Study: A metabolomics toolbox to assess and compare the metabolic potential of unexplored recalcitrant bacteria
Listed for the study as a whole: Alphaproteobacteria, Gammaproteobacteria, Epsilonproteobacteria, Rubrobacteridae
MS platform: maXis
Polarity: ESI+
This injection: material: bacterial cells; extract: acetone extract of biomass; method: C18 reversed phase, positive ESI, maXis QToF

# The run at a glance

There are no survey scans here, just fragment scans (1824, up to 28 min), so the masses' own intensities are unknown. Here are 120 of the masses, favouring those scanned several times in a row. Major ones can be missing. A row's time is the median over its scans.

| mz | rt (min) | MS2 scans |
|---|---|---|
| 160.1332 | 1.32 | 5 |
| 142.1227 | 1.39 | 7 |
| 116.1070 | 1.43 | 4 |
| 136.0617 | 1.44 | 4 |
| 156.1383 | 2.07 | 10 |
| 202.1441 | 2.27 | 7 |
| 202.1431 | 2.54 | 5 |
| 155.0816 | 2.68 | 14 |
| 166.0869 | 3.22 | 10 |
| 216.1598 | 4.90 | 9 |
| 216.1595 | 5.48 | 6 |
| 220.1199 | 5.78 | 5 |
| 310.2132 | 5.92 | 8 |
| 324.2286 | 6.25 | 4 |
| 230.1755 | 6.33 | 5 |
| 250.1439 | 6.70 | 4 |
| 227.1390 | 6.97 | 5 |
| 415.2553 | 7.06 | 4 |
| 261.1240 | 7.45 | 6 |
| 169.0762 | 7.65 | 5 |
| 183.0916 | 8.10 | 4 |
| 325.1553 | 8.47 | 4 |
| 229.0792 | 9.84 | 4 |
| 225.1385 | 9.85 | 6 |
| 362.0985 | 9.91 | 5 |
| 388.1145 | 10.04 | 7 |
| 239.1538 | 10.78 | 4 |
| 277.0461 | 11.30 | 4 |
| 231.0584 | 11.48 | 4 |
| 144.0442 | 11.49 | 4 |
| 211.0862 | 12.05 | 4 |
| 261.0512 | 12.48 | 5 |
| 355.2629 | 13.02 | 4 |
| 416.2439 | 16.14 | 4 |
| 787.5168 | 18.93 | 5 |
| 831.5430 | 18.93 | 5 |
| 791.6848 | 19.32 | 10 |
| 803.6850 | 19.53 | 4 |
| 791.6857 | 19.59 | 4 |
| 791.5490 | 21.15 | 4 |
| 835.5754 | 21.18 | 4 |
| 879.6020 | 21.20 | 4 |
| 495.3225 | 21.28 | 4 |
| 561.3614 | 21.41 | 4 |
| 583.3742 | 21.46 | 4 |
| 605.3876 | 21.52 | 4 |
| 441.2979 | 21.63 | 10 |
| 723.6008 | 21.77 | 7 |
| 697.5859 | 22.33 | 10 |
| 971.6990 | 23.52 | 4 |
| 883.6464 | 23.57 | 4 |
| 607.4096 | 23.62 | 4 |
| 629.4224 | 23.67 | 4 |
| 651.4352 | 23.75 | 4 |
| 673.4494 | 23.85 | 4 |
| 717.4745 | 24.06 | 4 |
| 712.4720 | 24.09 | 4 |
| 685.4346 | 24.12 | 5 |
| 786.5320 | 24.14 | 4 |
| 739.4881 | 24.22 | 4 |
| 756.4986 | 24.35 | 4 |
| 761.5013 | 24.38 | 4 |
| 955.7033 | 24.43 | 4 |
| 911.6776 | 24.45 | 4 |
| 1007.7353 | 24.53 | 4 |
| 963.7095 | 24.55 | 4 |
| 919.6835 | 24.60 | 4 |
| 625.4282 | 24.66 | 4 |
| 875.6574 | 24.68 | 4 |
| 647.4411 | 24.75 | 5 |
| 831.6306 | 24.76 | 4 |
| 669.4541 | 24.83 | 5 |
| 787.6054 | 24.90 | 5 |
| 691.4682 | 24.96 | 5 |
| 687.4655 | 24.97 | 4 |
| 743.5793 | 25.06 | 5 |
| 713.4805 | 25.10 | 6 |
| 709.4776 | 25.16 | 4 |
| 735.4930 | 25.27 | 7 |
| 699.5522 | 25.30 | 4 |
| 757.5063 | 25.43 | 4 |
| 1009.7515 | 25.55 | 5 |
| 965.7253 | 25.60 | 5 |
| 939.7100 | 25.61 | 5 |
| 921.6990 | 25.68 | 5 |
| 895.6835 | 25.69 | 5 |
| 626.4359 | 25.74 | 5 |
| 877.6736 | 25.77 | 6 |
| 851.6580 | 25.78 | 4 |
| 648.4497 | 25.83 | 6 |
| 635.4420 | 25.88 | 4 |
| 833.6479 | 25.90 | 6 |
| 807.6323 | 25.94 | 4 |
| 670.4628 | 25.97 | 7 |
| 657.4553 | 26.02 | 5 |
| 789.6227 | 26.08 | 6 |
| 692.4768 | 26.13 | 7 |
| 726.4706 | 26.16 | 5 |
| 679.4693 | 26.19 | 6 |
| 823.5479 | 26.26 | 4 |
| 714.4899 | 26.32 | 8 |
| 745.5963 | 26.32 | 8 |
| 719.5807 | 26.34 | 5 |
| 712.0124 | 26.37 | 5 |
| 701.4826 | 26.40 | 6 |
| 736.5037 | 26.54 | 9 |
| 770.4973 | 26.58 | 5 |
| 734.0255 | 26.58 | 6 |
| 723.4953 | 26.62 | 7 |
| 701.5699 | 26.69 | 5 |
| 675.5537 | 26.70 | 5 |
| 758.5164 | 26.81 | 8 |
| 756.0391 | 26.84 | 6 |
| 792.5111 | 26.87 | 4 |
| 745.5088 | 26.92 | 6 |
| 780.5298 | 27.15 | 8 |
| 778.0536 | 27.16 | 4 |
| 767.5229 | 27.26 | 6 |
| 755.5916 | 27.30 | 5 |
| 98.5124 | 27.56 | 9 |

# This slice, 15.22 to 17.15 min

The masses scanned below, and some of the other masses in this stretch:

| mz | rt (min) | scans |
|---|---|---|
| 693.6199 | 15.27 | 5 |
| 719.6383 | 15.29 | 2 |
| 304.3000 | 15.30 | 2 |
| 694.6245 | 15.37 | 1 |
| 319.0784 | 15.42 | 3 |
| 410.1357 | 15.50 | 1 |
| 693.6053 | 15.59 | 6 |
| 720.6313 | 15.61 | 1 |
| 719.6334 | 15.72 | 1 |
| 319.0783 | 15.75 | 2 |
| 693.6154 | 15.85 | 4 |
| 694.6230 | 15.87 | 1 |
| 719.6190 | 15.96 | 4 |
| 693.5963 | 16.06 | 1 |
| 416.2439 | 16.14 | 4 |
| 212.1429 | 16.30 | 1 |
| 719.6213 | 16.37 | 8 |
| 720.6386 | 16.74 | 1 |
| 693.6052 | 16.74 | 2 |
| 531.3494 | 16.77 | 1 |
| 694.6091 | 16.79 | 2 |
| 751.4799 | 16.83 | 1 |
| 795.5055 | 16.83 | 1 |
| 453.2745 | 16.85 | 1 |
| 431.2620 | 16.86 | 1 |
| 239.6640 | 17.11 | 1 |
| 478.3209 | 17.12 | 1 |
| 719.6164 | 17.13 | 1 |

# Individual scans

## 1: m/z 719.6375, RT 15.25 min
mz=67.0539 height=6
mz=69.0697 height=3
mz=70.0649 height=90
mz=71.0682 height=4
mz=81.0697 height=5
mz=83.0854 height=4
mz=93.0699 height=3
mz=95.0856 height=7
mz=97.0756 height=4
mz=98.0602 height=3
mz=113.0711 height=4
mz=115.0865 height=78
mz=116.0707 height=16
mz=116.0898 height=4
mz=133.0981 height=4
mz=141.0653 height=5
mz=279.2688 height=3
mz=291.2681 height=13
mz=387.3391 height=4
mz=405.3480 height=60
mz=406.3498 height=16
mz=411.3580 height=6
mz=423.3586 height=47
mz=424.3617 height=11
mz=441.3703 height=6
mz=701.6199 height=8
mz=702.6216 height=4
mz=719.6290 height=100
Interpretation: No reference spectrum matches. No confident formula. Small ions: 141.0653 C6H9N2O2+, 116.0707 C5H10NO2+, 115.0865 C5H11N2O+, 95.0856 C7H11+, 81.0697 C6H9+, 70.0649 C4H8N+, 67.0539 C5H7+. Often a marker: 70.0649 (proline immonium); isomers are possible.

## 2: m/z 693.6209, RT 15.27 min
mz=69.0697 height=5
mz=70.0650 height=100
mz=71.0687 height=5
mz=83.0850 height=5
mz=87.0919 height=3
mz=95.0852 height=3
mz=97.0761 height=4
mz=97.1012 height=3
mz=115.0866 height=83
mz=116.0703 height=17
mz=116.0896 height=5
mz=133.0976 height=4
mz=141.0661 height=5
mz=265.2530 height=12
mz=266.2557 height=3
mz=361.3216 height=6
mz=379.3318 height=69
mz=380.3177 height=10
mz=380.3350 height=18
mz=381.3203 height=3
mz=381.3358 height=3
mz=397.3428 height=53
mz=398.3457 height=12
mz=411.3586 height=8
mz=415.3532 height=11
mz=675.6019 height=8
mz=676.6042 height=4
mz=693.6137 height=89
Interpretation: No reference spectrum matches. No confident formula. Small ions: 116.0703 C5H10NO2+, 115.0866 C5H11N2O+, 83.0850 C6H11+, 70.0650 C4H8N+. Often a marker: 70.0650 (proline immonium); isomers are possible.

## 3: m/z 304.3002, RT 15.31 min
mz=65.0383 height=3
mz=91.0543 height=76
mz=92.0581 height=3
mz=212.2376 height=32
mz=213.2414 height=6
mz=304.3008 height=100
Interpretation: [M]+ of C21H38N: Benzododecinium, CCCCCCCCCCCC[N+](C)(C)Cc1ccccc1, or an isomer much like it. (p = 0.96). Likely class: Benzene and substituted derivatives.
Peak formulas, by exact mass: 304.3008: C21H38N+ (precursor); 212.2376: C14H30N+ loss of C7H8; 91.0543: C7H7+

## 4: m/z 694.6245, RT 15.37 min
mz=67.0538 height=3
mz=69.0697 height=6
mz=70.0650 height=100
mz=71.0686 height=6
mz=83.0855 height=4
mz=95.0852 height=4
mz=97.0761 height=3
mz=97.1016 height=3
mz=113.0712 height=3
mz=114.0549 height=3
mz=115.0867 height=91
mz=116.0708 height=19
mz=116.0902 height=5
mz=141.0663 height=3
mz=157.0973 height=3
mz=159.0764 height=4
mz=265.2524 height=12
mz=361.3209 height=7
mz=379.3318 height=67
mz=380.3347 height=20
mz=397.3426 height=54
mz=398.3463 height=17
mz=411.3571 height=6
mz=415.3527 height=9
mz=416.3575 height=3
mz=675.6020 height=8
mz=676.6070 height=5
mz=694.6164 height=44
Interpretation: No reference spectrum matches. Ranked ion formulas (unconfirmed): C45H80N3O2+, score 0.42. Small ions: 116.0708 C5H10NO2+, 115.0867 C5H11N2O+, 70.0650 C4H8N+, 69.0697 C5H9+. Often a marker: 70.0650 (proline immonium); isomers are possible.

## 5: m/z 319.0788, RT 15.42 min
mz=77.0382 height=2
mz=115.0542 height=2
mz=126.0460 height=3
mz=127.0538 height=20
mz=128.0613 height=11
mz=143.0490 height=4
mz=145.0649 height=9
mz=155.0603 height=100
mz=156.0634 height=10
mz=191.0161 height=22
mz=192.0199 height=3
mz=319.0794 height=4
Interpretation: Ion formula probably C20H15O2S+. Much of the strong signal is not assigned to this ion.

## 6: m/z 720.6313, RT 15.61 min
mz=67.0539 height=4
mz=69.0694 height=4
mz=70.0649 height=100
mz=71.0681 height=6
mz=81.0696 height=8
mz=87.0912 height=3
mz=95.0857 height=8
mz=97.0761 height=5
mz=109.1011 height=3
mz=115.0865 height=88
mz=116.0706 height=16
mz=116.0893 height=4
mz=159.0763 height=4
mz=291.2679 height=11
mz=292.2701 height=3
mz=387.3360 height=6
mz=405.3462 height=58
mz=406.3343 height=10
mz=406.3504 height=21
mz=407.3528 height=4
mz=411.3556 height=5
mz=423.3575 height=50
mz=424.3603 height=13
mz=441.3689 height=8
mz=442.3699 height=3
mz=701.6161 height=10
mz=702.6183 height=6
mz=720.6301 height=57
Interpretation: [M+H]+ of C44H82N2O5; a weak lead is CCCCCCCC=CCC=CCCCCCCCCCCCCCC(=O)OC(CCCCCC)CCCCCC(=O)NC(CCCN)C(=O)O or something close to it. (p = 0.51) Likely class: Carboxylic acids and derivatives. The selected precursor is its M+1 isotope peak.

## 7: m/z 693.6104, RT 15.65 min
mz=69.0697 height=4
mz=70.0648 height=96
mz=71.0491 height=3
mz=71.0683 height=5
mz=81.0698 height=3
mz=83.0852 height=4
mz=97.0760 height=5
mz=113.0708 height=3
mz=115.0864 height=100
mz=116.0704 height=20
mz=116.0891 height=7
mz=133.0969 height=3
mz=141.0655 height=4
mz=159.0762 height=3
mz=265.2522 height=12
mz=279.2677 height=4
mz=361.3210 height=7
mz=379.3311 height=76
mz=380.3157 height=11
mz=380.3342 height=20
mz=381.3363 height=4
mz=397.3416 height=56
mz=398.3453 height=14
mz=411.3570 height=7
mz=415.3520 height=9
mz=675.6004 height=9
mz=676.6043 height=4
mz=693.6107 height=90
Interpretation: Likely formula C42H80N2O5 ([M+H]+, ion C42H81N2O5+). (p = 0.97). Likely class: Carboxylic acids and derivatives.
Peak formulas, by exact mass: 693.6107: C42H81N2O5+ (precursor); 675.6004: C42H79N2O4+ loss of H2O; 415.3520: C23H47N2O4+; 411.3570: C24H47N2O3+; 397.3416: C23H45N2O3+; 380.3157: C23H42NO3+; 379.3311: C23H43N2O2+; 361.3210: C23H41N2O+; 265.2522: C18H33O+; 116.0704: C5H10NO2+; 115.0864: C5H11N2O+; 97.0760: C5H9N2+; 83.0852: C6H11+; 70.0648: C4H8N+; 69.0697: C5H9+

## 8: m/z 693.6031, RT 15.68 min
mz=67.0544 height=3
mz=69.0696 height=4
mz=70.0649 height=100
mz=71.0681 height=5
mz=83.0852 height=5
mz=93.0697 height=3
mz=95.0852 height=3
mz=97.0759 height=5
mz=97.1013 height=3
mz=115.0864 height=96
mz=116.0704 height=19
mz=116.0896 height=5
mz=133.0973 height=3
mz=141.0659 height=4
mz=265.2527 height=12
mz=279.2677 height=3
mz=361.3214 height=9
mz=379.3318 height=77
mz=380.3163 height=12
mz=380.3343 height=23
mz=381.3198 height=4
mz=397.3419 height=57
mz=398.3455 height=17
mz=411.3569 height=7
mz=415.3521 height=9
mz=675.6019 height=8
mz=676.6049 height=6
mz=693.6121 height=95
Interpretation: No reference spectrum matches. No confident formula. Small ions: 116.0704 C5H10NO2+, 115.0864 C5H11N2O+, 70.0649 C4H8N+. Often a marker: 70.0649 (proline immonium); isomers are possible.

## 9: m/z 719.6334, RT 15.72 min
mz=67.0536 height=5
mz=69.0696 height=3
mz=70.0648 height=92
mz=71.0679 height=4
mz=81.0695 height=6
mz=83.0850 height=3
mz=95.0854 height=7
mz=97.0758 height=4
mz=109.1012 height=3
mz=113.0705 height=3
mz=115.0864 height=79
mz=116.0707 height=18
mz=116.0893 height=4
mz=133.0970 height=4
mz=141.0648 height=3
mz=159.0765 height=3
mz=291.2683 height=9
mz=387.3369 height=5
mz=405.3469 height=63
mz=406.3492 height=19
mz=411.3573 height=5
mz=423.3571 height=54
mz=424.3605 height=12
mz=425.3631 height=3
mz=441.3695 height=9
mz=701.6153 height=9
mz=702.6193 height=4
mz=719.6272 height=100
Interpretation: Likely formula C44H82N2O5 ([M+H]+, ion C44H83N2O5+). (p = 0.96).
Candidates for C44H82N2O5 [M+H]+, with the chance of each: CCCCCCCCC=CC(CCCCCCCCC(=O)NC(CCCN)C(=O)O)OC(=O)CCCCCCCC=CCCCCCCCCC, p=13%; CCCCCCCCC=CCCCCCCCC(CC(=O)NC(CCCN)C(=O)O)OC(=O)CCCCCCCC=CCCCCCCCCC (in silico), p=6%; something else, p=81%
Peak formulas, by exact mass: 719.6272: C44H83N2O5+ (precursor); 701.6153: C44H81N2O4+ loss of H2O; 441.3695: C25H49N2O4+; 423.3571: C25H47N2O3+; 411.3573: C24H47N2O3+; 405.3469: C25H45N2O2+; 387.3369: C25H43N2O+; 291.2683: C20H35O+; 116.0707: C5H10NO2+; 115.0864: C5H11N2O+; 97.0758: C5H9N2+; 95.0854: C7H11+; 81.0695: C6H9+; 70.0648: C4H8N+; 67.0536: C5H7+

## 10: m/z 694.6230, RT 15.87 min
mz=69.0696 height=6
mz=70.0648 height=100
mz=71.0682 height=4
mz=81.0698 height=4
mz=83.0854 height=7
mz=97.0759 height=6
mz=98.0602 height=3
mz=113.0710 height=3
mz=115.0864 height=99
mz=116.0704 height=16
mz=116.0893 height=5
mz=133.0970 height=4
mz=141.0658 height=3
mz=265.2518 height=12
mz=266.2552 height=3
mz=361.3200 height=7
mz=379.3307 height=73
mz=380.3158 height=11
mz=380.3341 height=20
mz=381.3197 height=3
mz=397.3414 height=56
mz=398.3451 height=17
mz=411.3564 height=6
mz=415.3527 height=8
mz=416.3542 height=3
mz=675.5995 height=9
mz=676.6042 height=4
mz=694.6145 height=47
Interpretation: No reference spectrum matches. No confident formula. Small ions: 116.0704 C5H10NO2+, 115.0864 C5H11N2O+, 97.0759 C5H9N2+, 83.0854 C6H11+, 70.0648 C4H8N+, 69.0696 C5H9+. Often a marker: 70.0648 (proline immonium); isomers are possible.

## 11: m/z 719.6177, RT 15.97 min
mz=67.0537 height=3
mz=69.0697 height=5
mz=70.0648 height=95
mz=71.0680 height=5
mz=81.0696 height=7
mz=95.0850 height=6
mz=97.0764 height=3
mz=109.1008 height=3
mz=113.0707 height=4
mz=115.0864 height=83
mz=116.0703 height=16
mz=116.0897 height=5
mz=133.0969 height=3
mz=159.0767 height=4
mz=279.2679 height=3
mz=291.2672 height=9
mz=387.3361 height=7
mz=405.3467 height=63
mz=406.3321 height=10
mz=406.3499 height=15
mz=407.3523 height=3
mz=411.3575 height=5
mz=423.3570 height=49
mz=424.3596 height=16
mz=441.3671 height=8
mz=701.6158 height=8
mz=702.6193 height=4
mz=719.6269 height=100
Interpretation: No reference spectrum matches. No confident formula. Small ions: 116.0703 C5H10NO2+, 115.0864 C5H11N2O+, 95.0850 C7H11+, 81.0696 C6H9+, 70.0648 C4H8N+. Often a marker: 70.0648 (proline immonium); isomers are possible.

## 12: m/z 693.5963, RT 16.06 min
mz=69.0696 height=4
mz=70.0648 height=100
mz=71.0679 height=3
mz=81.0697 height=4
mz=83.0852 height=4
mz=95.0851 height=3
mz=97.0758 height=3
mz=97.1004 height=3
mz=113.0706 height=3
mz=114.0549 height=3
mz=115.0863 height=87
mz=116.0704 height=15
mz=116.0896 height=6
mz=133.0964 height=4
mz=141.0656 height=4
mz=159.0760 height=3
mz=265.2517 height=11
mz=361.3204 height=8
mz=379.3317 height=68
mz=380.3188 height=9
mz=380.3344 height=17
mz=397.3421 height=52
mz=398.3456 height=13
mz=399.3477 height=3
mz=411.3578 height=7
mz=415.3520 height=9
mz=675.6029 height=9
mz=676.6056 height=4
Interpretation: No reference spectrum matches. No confident formula. Small ions: 116.0704 C5H10NO2+, 115.0863 C5H11N2O+, 70.0648 C4H8N+. Often a marker: 70.0648 (proline immonium); isomers are possible.

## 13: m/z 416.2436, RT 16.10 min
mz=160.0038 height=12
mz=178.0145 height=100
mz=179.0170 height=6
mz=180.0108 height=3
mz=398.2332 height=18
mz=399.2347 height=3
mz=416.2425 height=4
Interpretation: Likely formula C19H39NO5S ([M+Na]+, ion C19H39NNaO5S+). (p = 0.98). Likely class: Fatty Acyls.
Peak formulas, by exact mass: 416.2425: C19H39NNaO5S+ (precursor); 398.2332: C19H37NNaO4S+ loss of H2O

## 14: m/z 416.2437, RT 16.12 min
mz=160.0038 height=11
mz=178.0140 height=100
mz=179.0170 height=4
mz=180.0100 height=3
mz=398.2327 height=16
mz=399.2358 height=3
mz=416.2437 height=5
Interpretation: Likely formula C19H39NO5S ([M+Na]+, ion C19H39NNaO5S+). (p = 0.98). Likely class: Fatty Acyls.
Peak formulas, by exact mass: 416.2437: C19H39NNaO5S+ (precursor); 398.2327: C19H37NNaO4S+ loss of H2O

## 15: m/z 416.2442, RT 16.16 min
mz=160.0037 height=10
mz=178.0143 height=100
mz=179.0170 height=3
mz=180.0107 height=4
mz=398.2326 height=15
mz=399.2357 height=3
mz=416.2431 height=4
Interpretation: Likely formula C19H39NO5S ([M+Na]+, ion C19H39NNaO5S+). (p = 0.98).
Peak formulas, by exact mass: 416.2431: C19H39NNaO5S+ (precursor); 398.2326: C19H37NNaO4S+ loss of H2O

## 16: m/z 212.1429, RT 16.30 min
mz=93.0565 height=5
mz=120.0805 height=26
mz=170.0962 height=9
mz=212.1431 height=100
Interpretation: [M+H]+ of C15H17N; best candidate, uncertain: N-phenyl-4-propan-2-ylaniline, CC(C)c1ccc(Nc2ccccc2)cc1. (p = 0.66).
Candidates for C15H17N [M+H]+, with the chance of each: N-phenyl-4-propan-2-ylaniline, CC(C)c1ccc(Nc2ccccc2)cc1, p=66%; something else, p=34%
Peak formulas, by exact mass: 212.1431: C15H18N+ (precursor); 170.0962: C12H12N+ loss of C3H6; 120.0805: C8H10N+ loss of C7H8; 93.0565: C6H7N+•

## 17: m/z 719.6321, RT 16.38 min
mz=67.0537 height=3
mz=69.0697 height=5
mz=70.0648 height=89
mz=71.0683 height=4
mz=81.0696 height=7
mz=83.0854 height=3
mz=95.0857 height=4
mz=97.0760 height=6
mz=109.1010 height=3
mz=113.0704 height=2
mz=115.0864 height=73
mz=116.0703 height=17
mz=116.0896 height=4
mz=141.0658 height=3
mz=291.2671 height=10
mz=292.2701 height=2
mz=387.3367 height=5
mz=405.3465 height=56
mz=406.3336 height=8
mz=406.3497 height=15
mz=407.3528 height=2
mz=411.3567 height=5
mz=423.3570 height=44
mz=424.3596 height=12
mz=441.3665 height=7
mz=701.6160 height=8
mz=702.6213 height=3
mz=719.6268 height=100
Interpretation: Likely formula C44H82N2O5 ([M+H]+, ion C44H83N2O5+). (p = 0.96). Likely class: Carboxylic acids and derivatives.
Candidates for C44H82N2O5 [M+H]+, with the chance of each: CCCCCCCCC=CC(CCCCCCCCC(=O)NC(CCCN)C(=O)O)OC(=O)CCCCCCCC=CCCCCCCCCC, p=13%; CCCCCCCCC=CCCCCCCCC(CC(=O)NC(CCCN)C(=O)O)OC(=O)CCCCCCCC=CCCCCCCCCC (in silico), p=6%; something else, p=81%
Peak formulas, by exact mass: 719.6268: C44H83N2O5+ (precursor); 701.6160: C44H81N2O4+ loss of H2O; 441.3665: C25H49N2O4+; 423.3570: C25H47N2O3+; 411.3567: C24H47N2O3+; 406.3336: C25H44NO3+; 405.3465: C25H45N2O2+; 387.3367: C25H43N2O+; 291.2671: C20H35O+; 116.0703: C5H10NO2+; 115.0864: C5H11N2O+; 97.0760: C5H9N2+; 95.0857: C7H11+; 81.0696: C6H9+; 70.0648: C4H8N+; 69.0697: C5H9+

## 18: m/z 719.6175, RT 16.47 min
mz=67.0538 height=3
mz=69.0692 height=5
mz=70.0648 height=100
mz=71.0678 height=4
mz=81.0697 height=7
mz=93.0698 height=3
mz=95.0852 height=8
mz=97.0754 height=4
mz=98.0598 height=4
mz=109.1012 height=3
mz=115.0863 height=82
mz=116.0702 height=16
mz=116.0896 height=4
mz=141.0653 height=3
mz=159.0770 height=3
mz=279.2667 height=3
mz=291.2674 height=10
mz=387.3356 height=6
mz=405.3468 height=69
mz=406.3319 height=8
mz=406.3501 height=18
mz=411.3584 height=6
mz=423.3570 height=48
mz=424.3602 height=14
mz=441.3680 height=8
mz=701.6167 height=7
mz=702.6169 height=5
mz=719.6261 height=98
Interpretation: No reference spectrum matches. No confident formula. Small ions: 116.0702 C5H10NO2+, 115.0863 C5H11N2O+, 95.0852 C7H11+, 81.0697 C6H9+, 70.0648 C4H8N+. Often a marker: 70.0648 (proline immonium); isomers are possible.

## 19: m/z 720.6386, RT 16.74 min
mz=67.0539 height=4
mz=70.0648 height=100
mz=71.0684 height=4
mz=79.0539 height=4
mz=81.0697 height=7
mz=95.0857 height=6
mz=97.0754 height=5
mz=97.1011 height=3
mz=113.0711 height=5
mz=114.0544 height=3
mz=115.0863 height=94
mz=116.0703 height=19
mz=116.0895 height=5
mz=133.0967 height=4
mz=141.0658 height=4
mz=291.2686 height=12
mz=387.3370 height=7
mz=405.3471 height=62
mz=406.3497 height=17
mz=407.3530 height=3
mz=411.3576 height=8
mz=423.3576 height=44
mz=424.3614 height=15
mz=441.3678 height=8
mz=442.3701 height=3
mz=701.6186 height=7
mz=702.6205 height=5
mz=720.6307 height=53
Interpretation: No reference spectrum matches. No confident formula. Small ions: 116.0703 C5H10NO2+, 115.0863 C5H11N2O+, 113.0711 C5H9N2O+, 97.0754 C5H9N2+, 95.0857 C7H11+, 81.0697 C6H9+, 70.0648 C4H8N+. Often a marker: 70.0648 (proline immonium); isomers are possible.

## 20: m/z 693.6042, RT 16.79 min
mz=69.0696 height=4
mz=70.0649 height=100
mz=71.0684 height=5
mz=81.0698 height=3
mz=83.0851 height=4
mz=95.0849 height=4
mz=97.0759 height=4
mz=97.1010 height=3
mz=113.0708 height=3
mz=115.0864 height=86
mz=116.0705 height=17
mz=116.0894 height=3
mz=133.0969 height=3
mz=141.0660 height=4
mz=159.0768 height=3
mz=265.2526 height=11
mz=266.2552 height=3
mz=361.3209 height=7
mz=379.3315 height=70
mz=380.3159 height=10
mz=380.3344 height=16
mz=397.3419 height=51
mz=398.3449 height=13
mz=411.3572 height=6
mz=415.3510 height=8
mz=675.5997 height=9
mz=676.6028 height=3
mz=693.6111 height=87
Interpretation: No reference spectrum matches. No confident formula. Small ions: 116.0705 C5H10NO2+, 115.0864 C5H11N2O+, 70.0649 C4H8N+. Often a marker: 70.0649 (proline immonium); isomers are possible.

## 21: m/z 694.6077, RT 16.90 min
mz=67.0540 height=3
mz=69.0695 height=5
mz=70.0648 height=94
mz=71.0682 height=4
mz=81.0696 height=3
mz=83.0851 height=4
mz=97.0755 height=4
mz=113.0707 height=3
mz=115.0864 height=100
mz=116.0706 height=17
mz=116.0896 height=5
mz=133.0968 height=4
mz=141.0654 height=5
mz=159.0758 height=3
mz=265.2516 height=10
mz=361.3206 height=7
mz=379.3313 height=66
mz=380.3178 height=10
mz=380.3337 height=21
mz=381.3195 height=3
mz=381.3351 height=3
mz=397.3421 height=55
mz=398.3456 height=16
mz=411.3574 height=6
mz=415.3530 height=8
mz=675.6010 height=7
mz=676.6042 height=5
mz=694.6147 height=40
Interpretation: Likely formula C41H76N2O5 ([M+NH4]+, ion C41H80N3O5+). (p = 0.76).
Candidates for C41H76N2O5 [M+NH4]+, with the chance of each: CCCCCC=CCC=CCCCCCCCC(=O)OC(CCCCCCCCC)CCCCCCCC(=O)NC(CCCN)C(=O)O, p=8%; CCCCCC=CCC=CCCCCCCCC(=O)OC(CCCCCCCCCCCCCCC)CC(=O)NC(CCCN)C(=O)O (in silico), p=4%; CCCCC=CCC=CCCCCCCCC(=O)OC(CCCCCCCCCC)CCCCCCCC(=O)NC(CCCN)C(=O)O, p=4%; something else, p=84%
Peak formulas, by exact mass: 694.6147: C41H80N3O5+ (precursor); 415.3530: C23H47N2O4+; 411.3574: C24H47N2O3+; 397.3421: C23H45N2O3+; 379.3313: C23H43N2O2+; 361.3206: C23H41N2O+; 265.2516: C18H33O+; 141.0654: C6H9N2O2+; 116.0706: C5H10NO2+; 115.0864: C5H11N2O+; 97.0755: C5H9N2+; 70.0648: C4H8N+; 69.0695: C5H9+

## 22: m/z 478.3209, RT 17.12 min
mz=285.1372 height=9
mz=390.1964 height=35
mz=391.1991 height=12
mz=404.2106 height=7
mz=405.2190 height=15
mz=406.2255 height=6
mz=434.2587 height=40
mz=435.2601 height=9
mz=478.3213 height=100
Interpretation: [M+H]+ of C33H39N3; best candidate, uncertain: CCN=C1C=CC(=C(c2ccc(N(CC)CC)cc2)c2ccc(N(CC)CC)cc2)c2ccccc21.

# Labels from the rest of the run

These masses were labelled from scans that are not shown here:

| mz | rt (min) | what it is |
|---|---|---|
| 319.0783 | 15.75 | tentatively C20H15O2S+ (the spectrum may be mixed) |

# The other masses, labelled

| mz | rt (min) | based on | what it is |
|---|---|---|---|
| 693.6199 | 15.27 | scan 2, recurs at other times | not assigned (perhaps background, or a peak's tail) |
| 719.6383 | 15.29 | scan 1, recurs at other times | not assigned (perhaps background, or a peak's tail) |
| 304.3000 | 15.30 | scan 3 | Benzododecinium or an isomer, C21H38N [M]+, usually a lab contaminant |
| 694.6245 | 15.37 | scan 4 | not assigned |
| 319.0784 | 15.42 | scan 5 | tentatively C20H15O2S+ (the spectrum may be mixed) |
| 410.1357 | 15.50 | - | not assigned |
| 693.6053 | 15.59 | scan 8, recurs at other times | not assigned (perhaps background, or a peak's tail) |
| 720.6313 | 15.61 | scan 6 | perhaps an isotope peak of C44H83N2O5+ |
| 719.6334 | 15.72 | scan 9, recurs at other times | probably C44H82N2O5 [M+H]+ (perhaps background, or a peak's tail) |
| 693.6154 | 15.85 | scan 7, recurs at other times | probably C42H80N2O5 [M+H]+ (perhaps background, or a peak's tail) |
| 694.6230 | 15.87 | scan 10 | not assigned |
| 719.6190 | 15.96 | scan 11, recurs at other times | not assigned (perhaps background, or a peak's tail) |
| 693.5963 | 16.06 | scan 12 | not assigned |
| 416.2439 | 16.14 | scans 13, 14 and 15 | probably C19H39NO5S [M+Na]+ |
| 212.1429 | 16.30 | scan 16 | tentatively N-phenyl-4-propan-2-ylaniline, C15H17N [M+H]+, usually a lab contaminant |
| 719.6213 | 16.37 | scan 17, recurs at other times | probably C44H82N2O5 [M+H]+ (perhaps background, or a peak's tail) |
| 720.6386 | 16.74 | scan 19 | not assigned |
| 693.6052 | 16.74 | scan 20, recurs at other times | not assigned (perhaps background, or a peak's tail) |
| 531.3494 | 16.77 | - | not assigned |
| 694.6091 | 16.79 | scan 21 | probably C41H76N2O5 [M+NH4]+ |
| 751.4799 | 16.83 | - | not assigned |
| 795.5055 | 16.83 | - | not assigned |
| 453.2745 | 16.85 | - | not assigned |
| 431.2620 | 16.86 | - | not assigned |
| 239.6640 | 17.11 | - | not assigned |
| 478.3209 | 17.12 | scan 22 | tentatively CCN=C1C=CC(=C(c2ccc(N(CC)CC)cc2)c2ccc(N(CC)CC)cc2)c2ccccc21, C33H39N3 [M+H]+, usually a lab contaminant |
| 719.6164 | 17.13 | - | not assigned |